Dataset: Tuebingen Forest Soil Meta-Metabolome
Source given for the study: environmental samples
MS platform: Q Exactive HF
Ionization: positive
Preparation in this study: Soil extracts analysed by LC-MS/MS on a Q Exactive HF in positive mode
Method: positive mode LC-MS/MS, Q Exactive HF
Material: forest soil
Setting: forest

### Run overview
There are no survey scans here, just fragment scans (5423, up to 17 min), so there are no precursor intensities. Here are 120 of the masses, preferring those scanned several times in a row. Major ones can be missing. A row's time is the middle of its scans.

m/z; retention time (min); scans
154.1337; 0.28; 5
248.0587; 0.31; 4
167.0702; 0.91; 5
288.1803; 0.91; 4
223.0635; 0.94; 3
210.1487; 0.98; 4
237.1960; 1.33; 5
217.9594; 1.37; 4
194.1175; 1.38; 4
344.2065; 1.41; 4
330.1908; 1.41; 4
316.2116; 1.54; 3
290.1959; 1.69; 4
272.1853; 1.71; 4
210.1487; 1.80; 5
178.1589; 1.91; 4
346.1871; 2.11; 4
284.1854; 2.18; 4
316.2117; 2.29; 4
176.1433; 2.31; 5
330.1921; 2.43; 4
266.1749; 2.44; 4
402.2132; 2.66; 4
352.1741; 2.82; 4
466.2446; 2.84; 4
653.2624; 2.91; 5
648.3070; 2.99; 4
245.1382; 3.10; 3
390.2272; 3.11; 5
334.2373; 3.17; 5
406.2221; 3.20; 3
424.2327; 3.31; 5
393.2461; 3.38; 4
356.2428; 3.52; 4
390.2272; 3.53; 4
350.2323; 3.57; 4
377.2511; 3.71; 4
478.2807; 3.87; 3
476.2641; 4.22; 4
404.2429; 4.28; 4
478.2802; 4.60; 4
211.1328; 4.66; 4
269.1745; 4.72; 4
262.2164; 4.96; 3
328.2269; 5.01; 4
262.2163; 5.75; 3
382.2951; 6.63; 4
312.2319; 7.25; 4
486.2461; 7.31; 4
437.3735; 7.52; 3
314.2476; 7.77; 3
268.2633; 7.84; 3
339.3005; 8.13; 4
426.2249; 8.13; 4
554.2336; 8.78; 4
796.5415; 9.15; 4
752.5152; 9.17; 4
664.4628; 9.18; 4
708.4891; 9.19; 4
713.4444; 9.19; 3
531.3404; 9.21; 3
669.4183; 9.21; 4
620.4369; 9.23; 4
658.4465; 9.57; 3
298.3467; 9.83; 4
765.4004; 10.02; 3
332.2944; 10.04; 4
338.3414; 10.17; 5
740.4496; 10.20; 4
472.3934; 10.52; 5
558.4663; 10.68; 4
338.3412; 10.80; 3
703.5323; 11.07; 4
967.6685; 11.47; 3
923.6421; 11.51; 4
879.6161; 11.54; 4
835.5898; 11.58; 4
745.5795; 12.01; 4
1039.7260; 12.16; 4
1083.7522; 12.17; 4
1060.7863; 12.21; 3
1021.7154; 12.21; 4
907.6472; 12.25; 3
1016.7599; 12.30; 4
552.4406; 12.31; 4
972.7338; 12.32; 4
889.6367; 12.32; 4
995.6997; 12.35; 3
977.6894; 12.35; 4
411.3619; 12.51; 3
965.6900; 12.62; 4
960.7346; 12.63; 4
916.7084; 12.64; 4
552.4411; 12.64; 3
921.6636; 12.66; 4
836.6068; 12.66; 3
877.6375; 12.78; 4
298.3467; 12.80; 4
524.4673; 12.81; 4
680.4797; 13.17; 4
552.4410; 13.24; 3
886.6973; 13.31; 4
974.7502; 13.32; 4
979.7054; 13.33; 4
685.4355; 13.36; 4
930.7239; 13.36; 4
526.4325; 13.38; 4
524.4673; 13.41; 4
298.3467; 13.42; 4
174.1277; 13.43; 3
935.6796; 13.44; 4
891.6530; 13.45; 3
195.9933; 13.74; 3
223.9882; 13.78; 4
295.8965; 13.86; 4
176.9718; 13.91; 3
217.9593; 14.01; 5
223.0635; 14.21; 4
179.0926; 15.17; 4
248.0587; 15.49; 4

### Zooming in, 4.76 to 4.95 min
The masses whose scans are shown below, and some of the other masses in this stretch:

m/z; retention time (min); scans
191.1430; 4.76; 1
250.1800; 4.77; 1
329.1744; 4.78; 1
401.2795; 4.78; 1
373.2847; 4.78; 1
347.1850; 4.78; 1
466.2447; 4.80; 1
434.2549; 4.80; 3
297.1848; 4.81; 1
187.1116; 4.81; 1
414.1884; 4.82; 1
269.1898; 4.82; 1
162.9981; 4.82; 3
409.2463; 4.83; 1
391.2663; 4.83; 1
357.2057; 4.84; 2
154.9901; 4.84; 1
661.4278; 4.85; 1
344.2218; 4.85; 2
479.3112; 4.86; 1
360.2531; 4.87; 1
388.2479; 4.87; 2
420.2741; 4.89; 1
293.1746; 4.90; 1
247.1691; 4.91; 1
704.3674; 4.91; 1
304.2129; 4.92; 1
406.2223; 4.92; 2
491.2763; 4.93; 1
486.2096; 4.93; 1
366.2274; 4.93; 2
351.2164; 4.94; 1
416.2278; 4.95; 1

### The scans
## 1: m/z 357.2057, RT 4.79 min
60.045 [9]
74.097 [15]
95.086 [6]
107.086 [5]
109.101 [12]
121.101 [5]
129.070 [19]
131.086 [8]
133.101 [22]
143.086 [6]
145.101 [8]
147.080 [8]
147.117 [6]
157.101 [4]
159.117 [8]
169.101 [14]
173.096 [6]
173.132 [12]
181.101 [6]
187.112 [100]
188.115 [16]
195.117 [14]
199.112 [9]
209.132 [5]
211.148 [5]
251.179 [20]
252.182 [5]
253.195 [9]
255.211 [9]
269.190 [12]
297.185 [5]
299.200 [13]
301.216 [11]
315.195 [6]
The ion is C22H29O4+. Likely class: Prenol lipids.
Peaks:
315.195 C20H27O3+ loss of C2H2O
301.216 C20H29O2+ loss of C2O2
299.200 C20H27O2+ loss of C2H2O2
297.185 C20H25O2+ loss of C2H4O2
269.190 C19H25O+ loss of C3H4O3
255.211 C19H27+
253.195 C19H25+
251.179 C19H23+
211.148 C16H19+
209.132 C16H17+
199.112 C14H15O+
195.117 C15H15+
187.112 C13H15O+
181.101 C14H13+
173.096 C12H13O+
169.101 C13H13+
147.080 C10H11O+
143.086 C11H11+
129.070 C10H9+
109.101 C8H13+
107.086 C8H11+
95.086 C7H11+

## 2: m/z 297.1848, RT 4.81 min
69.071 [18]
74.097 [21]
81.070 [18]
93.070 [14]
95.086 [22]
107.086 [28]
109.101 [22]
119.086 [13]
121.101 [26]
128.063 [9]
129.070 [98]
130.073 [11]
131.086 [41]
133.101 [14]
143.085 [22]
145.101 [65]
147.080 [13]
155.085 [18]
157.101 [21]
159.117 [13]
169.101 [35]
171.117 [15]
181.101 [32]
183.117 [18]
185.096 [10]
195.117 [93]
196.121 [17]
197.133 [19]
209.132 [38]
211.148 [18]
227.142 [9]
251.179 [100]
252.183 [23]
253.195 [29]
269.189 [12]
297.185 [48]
The ion is C20H25O2+.
Peaks:
297.185 C20H25O2+ (precursor)
269.189 C19H25O+ loss of CO
253.195 C19H25+ loss of CO2
251.179 C19H23+ loss of CH2O2
227.142 C16H19O+ loss of C4H6O
211.148 C16H19+ loss of C4H6O2
209.132 C16H17+ loss of C4H8O2
197.133 C15H17+
195.117 C15H15+
185.096 C13H13O+
183.117 C14H15+
181.101 C14H13+
169.101 C13H13+
155.085 C12H11+
147.080 C10H11O+
143.085 C11H11+
129.070 C10H9+
119.086 C9H11+
109.101 C8H13+
107.086 C8H11+
95.086 C7H11+
93.070 C7H9+
81.070 C6H9+
69.071 C5H9+

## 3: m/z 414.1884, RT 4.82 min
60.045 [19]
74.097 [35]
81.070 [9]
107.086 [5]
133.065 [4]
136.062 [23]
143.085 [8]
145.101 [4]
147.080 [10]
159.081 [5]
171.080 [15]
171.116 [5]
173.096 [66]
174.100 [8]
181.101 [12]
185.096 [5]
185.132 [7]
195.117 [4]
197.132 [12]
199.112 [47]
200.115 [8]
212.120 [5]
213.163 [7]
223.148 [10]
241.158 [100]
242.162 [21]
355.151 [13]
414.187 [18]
Fragments with one fitting formula: 173.096 C12H13O+, 143.085 C11H11+, 107.086 C8H11+, 81.070 C6H9+, 74.097 C4H12N+. No formula scored well. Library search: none.

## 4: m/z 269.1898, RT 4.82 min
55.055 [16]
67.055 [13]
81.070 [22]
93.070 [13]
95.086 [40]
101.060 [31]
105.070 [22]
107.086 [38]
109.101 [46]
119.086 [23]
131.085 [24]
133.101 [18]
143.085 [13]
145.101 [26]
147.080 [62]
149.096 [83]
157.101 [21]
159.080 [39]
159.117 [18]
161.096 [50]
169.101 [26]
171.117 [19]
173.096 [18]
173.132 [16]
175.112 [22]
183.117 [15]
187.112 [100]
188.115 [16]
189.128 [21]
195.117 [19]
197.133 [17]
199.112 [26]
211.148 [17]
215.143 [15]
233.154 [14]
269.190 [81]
The ion is C19H25O+.
Peaks:
269.190 C19H25O+ (precursor)
215.143 C15H19O+ loss of C4H6
211.148 C16H19+ loss of C3H6O
199.112 C14H15O+ loss of C5H10
197.133 C15H17+ loss of C4H8O
195.117 C15H15+ loss of C4H10O
189.128 C13H17O+ loss of C6H8
187.112 C13H15O+ loss of C6H10
183.117 C14H15+ loss of C5H10O
175.112 C12H15O+ loss of C7H10
173.096 C12H13O+ loss of C7H12
169.101 C13H13+
161.096 C11H13O+
159.080 C11H11O+
149.096 C10H13O+
147.080 C10H11O+
143.085 C11H11+
119.086 C9H11+
109.101 C8H13+
107.086 C8H11+
105.070 C8H9+
95.086 C7H11+
93.070 C7H9+
81.070 C6H9+
67.055 C5H7+
55.055 C4H7+

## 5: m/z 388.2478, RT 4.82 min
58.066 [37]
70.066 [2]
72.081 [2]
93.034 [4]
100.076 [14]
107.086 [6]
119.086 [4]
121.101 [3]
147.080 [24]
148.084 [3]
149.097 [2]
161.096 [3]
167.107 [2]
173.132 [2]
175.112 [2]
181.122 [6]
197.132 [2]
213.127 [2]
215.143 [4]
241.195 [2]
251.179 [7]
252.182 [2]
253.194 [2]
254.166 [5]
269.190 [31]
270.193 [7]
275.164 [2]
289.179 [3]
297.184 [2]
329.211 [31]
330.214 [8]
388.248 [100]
Tentative composition C23H34NO4+. This scan alone may not settle the call.
Peaks:
388.248 C23H34NO4+ (precursor)
329.211 C21H29O3+ loss of C2H5NO
289.179 C18H25O3+ loss of C5H9NO
275.164 C17H23O3+
269.190 C19H25O+
254.166 C18H22O+•
253.194 C19H25+
251.179 C19H23+
241.195 C18H25+
215.143 C15H19O+
213.127 C15H17O+
197.132 C15H17+
181.122 C11H17O2+
175.112 C12H15O+
167.107 C10H15O2+
161.096 C11H13O+
149.097 C10H13O+
147.080 C10H11O+
119.086 C9H11+
107.086 C8H11+
100.076 C5H10NO+
93.034 C6H5O+
72.081 C4H10N+
70.066 C4H8N+
58.066 C3H8N+

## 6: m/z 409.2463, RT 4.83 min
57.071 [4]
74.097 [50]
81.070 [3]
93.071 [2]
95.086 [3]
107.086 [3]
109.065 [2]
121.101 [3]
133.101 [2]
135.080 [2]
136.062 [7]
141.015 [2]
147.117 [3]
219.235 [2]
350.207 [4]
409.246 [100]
Fragments with one fitting formula: 107.086 C8H11+, 95.086 C7H11+, 81.070 C6H9+. No formula scored well. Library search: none.

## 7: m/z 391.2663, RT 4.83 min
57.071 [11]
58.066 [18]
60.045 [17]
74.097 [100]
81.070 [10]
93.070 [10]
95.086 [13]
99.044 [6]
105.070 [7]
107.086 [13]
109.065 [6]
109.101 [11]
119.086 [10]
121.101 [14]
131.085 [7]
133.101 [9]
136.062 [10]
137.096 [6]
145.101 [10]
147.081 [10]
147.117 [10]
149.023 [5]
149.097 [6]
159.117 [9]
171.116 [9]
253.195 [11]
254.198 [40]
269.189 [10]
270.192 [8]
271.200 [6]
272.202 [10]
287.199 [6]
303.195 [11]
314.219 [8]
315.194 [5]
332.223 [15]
Tentative composition C23H36NO4+. What was isolated is the M+1 isotope of that ion.

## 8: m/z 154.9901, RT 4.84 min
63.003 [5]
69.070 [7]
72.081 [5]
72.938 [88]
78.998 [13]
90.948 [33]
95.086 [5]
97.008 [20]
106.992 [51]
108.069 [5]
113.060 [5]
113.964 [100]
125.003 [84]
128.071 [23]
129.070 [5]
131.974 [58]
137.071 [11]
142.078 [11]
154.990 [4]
Likely iron adduct ion: FeC4H7N2O+.

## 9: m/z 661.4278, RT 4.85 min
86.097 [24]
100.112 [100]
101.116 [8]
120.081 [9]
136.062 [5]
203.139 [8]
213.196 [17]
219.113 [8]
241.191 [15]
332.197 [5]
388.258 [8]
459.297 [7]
Fragments with one fitting formula: 120.081 C8H10N+, 100.112 C6H14N+, 86.097 C5H12N+. No formula scored well. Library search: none.

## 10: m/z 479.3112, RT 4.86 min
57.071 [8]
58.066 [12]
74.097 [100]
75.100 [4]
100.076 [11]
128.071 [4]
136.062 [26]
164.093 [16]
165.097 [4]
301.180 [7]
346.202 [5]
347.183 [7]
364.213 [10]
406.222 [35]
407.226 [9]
Fragments with one fitting formula: 164.093 C7H10N5+, 100.076 C5H10NO+. No formula scored well. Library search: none.

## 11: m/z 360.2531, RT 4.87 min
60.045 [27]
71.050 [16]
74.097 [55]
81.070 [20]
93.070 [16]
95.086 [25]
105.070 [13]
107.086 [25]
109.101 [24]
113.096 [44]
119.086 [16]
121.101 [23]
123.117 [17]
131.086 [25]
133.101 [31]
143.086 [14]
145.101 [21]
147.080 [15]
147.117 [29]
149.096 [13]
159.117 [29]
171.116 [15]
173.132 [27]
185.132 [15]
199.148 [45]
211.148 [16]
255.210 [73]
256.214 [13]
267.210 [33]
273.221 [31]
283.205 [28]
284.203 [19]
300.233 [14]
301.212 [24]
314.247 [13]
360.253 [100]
Ion C22H34NO3+, likely [M+H]+ of C22H33NO3; structure open. Likely class: Prenol lipids.
Peaks:
360.253 C22H34NO3+ (precursor)
314.247 C21H32NO+ loss of CH2O2
300.233 C20H30NO+ loss of C2H4O2
273.221 C19H29O+ loss of C3H5NO2
267.210 C20H27+ loss of C2H7NO3
255.210 C19H27+
211.148 C16H19+
199.148 C15H19+
185.132 C14H17+
149.096 C10H13O+
147.080 C10H11O+
143.086 C11H11+
119.086 C9H11+
113.096 C7H13O+
109.101 C8H13+
107.086 C8H11+
105.070 C8H9+
95.086 C7H11+
93.070 C7H9+
81.070 C6H9+
74.097 C4H12N+
71.050 C4H7O+
60.045 C2H6NO+

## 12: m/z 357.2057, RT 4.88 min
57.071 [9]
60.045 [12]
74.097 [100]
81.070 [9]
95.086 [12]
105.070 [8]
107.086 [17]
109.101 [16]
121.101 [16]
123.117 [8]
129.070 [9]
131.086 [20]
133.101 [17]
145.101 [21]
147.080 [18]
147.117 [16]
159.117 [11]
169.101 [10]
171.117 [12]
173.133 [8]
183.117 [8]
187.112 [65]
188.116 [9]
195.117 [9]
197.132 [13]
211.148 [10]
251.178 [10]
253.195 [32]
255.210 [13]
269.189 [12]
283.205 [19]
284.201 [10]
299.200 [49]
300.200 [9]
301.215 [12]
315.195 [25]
The ion is C22H29O4+. This scan alone may not settle the call.
Peaks:
299.200 C20H27O2+ loss of C2H2O2
283.205 C20H27O+ loss of C2H2O3
269.189 C19H25O+ loss of C3H4O3
253.195 C19H25+
211.148 C16H19+
197.132 C15H17+
195.117 C15H15+
187.112 C13H15O+
183.117 C14H15+
169.101 C13H13+
147.080 C10H11O+
129.070 C10H9+
109.101 C8H13+
107.086 C8H11+
105.070 C8H9+
95.086 C7H11+
81.070 C6H9+
57.071 C4H9+

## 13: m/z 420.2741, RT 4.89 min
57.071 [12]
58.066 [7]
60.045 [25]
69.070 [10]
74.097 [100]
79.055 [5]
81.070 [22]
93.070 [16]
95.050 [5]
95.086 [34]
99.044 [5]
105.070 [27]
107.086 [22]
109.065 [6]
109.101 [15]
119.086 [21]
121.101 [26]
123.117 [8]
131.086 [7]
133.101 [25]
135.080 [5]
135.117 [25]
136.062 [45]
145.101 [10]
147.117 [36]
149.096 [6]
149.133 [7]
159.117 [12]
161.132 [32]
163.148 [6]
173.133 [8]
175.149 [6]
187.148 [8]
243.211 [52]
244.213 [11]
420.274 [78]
Tentative composition C24H38NO5+. This scan alone may not settle the call.
Peaks:
420.274 C24H38NO5+ (precursor)
243.211 C18H27+
187.148 C14H19+
175.149 C13H19+
163.148 C12H19+
161.132 C12H17+
149.133 C11H17+
149.096 C10H13O+
135.080 C9H11O+
119.086 C9H11+
109.101 C8H13+
109.065 C7H9O+
107.086 C8H11+
105.070 C8H9+
99.044 C5H7O2+
95.086 C7H11+
95.050 C6H7O+
93.070 C7H9+
81.070 C6H9+
79.055 C6H7+
74.097 C4H12N+
69.070 C5H9+
60.045 C2H6NO+
58.066 C3H8N+
57.071 C4H9+

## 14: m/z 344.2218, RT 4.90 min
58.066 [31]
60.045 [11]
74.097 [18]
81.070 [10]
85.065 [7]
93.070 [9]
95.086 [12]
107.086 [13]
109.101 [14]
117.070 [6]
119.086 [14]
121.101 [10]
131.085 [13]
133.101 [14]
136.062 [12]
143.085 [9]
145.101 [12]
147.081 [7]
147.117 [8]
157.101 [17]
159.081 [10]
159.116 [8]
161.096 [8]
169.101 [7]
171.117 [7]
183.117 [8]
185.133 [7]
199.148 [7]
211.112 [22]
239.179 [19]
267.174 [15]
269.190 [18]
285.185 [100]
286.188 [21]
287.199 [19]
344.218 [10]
Tentative composition C21H30NO3+.
Peaks:
285.185 C19H25O2+ loss of C2H5NO
269.190 C19H25O+ loss of C2H5NO2
267.174 C19H23O+ loss of C2H7NO2
239.179 C18H23+
211.112 C15H15O+
199.148 C15H19+
185.133 C14H17+
183.117 C14H15+
169.101 C13H13+
161.096 C11H13O+
159.081 C11H11O+
147.081 C10H11O+
143.085 C11H11+
119.086 C9H11+
117.070 C9H9+
109.101 C8H13+
107.086 C8H11+
95.086 C7H11+
93.070 C7H9+
85.065 C5H9O+
81.070 C6H9+
74.097 C4H12N+
60.045 C2H6NO+
58.066 C3H8N+
Chance of each structure for C21H29NO3 [M+H]+:
10% CC1(C)C(=O)CCC2(C)C1=CCC1C3CC(=NO)C(=O)C3(C)CCC12
90% something else

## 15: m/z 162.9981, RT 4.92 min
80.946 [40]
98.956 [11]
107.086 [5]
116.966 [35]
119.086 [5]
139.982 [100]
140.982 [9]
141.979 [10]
Likely inorganic or metal-containing ion.

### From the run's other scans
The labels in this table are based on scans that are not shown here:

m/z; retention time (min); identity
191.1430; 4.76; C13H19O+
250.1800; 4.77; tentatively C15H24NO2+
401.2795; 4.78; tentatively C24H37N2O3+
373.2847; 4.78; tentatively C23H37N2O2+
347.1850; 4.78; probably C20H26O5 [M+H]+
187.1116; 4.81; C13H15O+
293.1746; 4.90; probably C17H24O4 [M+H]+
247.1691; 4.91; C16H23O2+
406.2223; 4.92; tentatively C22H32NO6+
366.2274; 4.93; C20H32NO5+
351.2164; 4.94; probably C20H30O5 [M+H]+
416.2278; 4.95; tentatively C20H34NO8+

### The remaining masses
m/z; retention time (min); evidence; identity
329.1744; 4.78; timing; probably [M+H-H2O]+ of the molecule that gives 347.1850 (C20H26O5)
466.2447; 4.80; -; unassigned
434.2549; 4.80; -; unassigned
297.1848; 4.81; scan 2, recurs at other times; C20H25O2+ (perhaps background, or a peak's tail)
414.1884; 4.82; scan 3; unassigned
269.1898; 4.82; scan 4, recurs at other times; C19H25O+ (perhaps background, or a peak's tail)
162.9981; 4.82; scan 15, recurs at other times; probably an inorganic or metal-containing ion (perhaps background, or a peak's tail)
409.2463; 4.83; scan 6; unassigned
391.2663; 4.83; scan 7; perhaps an isotope peak of C23H36NO4+
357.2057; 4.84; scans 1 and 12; C22H29O4+
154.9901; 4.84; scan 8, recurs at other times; probably an iron adduct ion (perhaps background, or a peak's tail)
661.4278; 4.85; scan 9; unassigned
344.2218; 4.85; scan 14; tentatively C21H30NO3+
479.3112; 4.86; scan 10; unassigned
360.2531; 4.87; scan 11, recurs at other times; probably C22H33NO3 [M+H]+ (perhaps background, or a peak's tail)
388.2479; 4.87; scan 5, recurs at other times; tentatively C23H34NO4+ (perhaps background, or a peak's tail)
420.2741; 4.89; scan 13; tentatively C24H38NO5+
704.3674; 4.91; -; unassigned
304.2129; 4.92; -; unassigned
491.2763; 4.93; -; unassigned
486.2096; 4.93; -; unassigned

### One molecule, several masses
- At 4.78 min, 2 masses probably come from one molecule, C20H26O5: 347.1850 [M+H]+ and 329.1744 [M+H-H2O]+.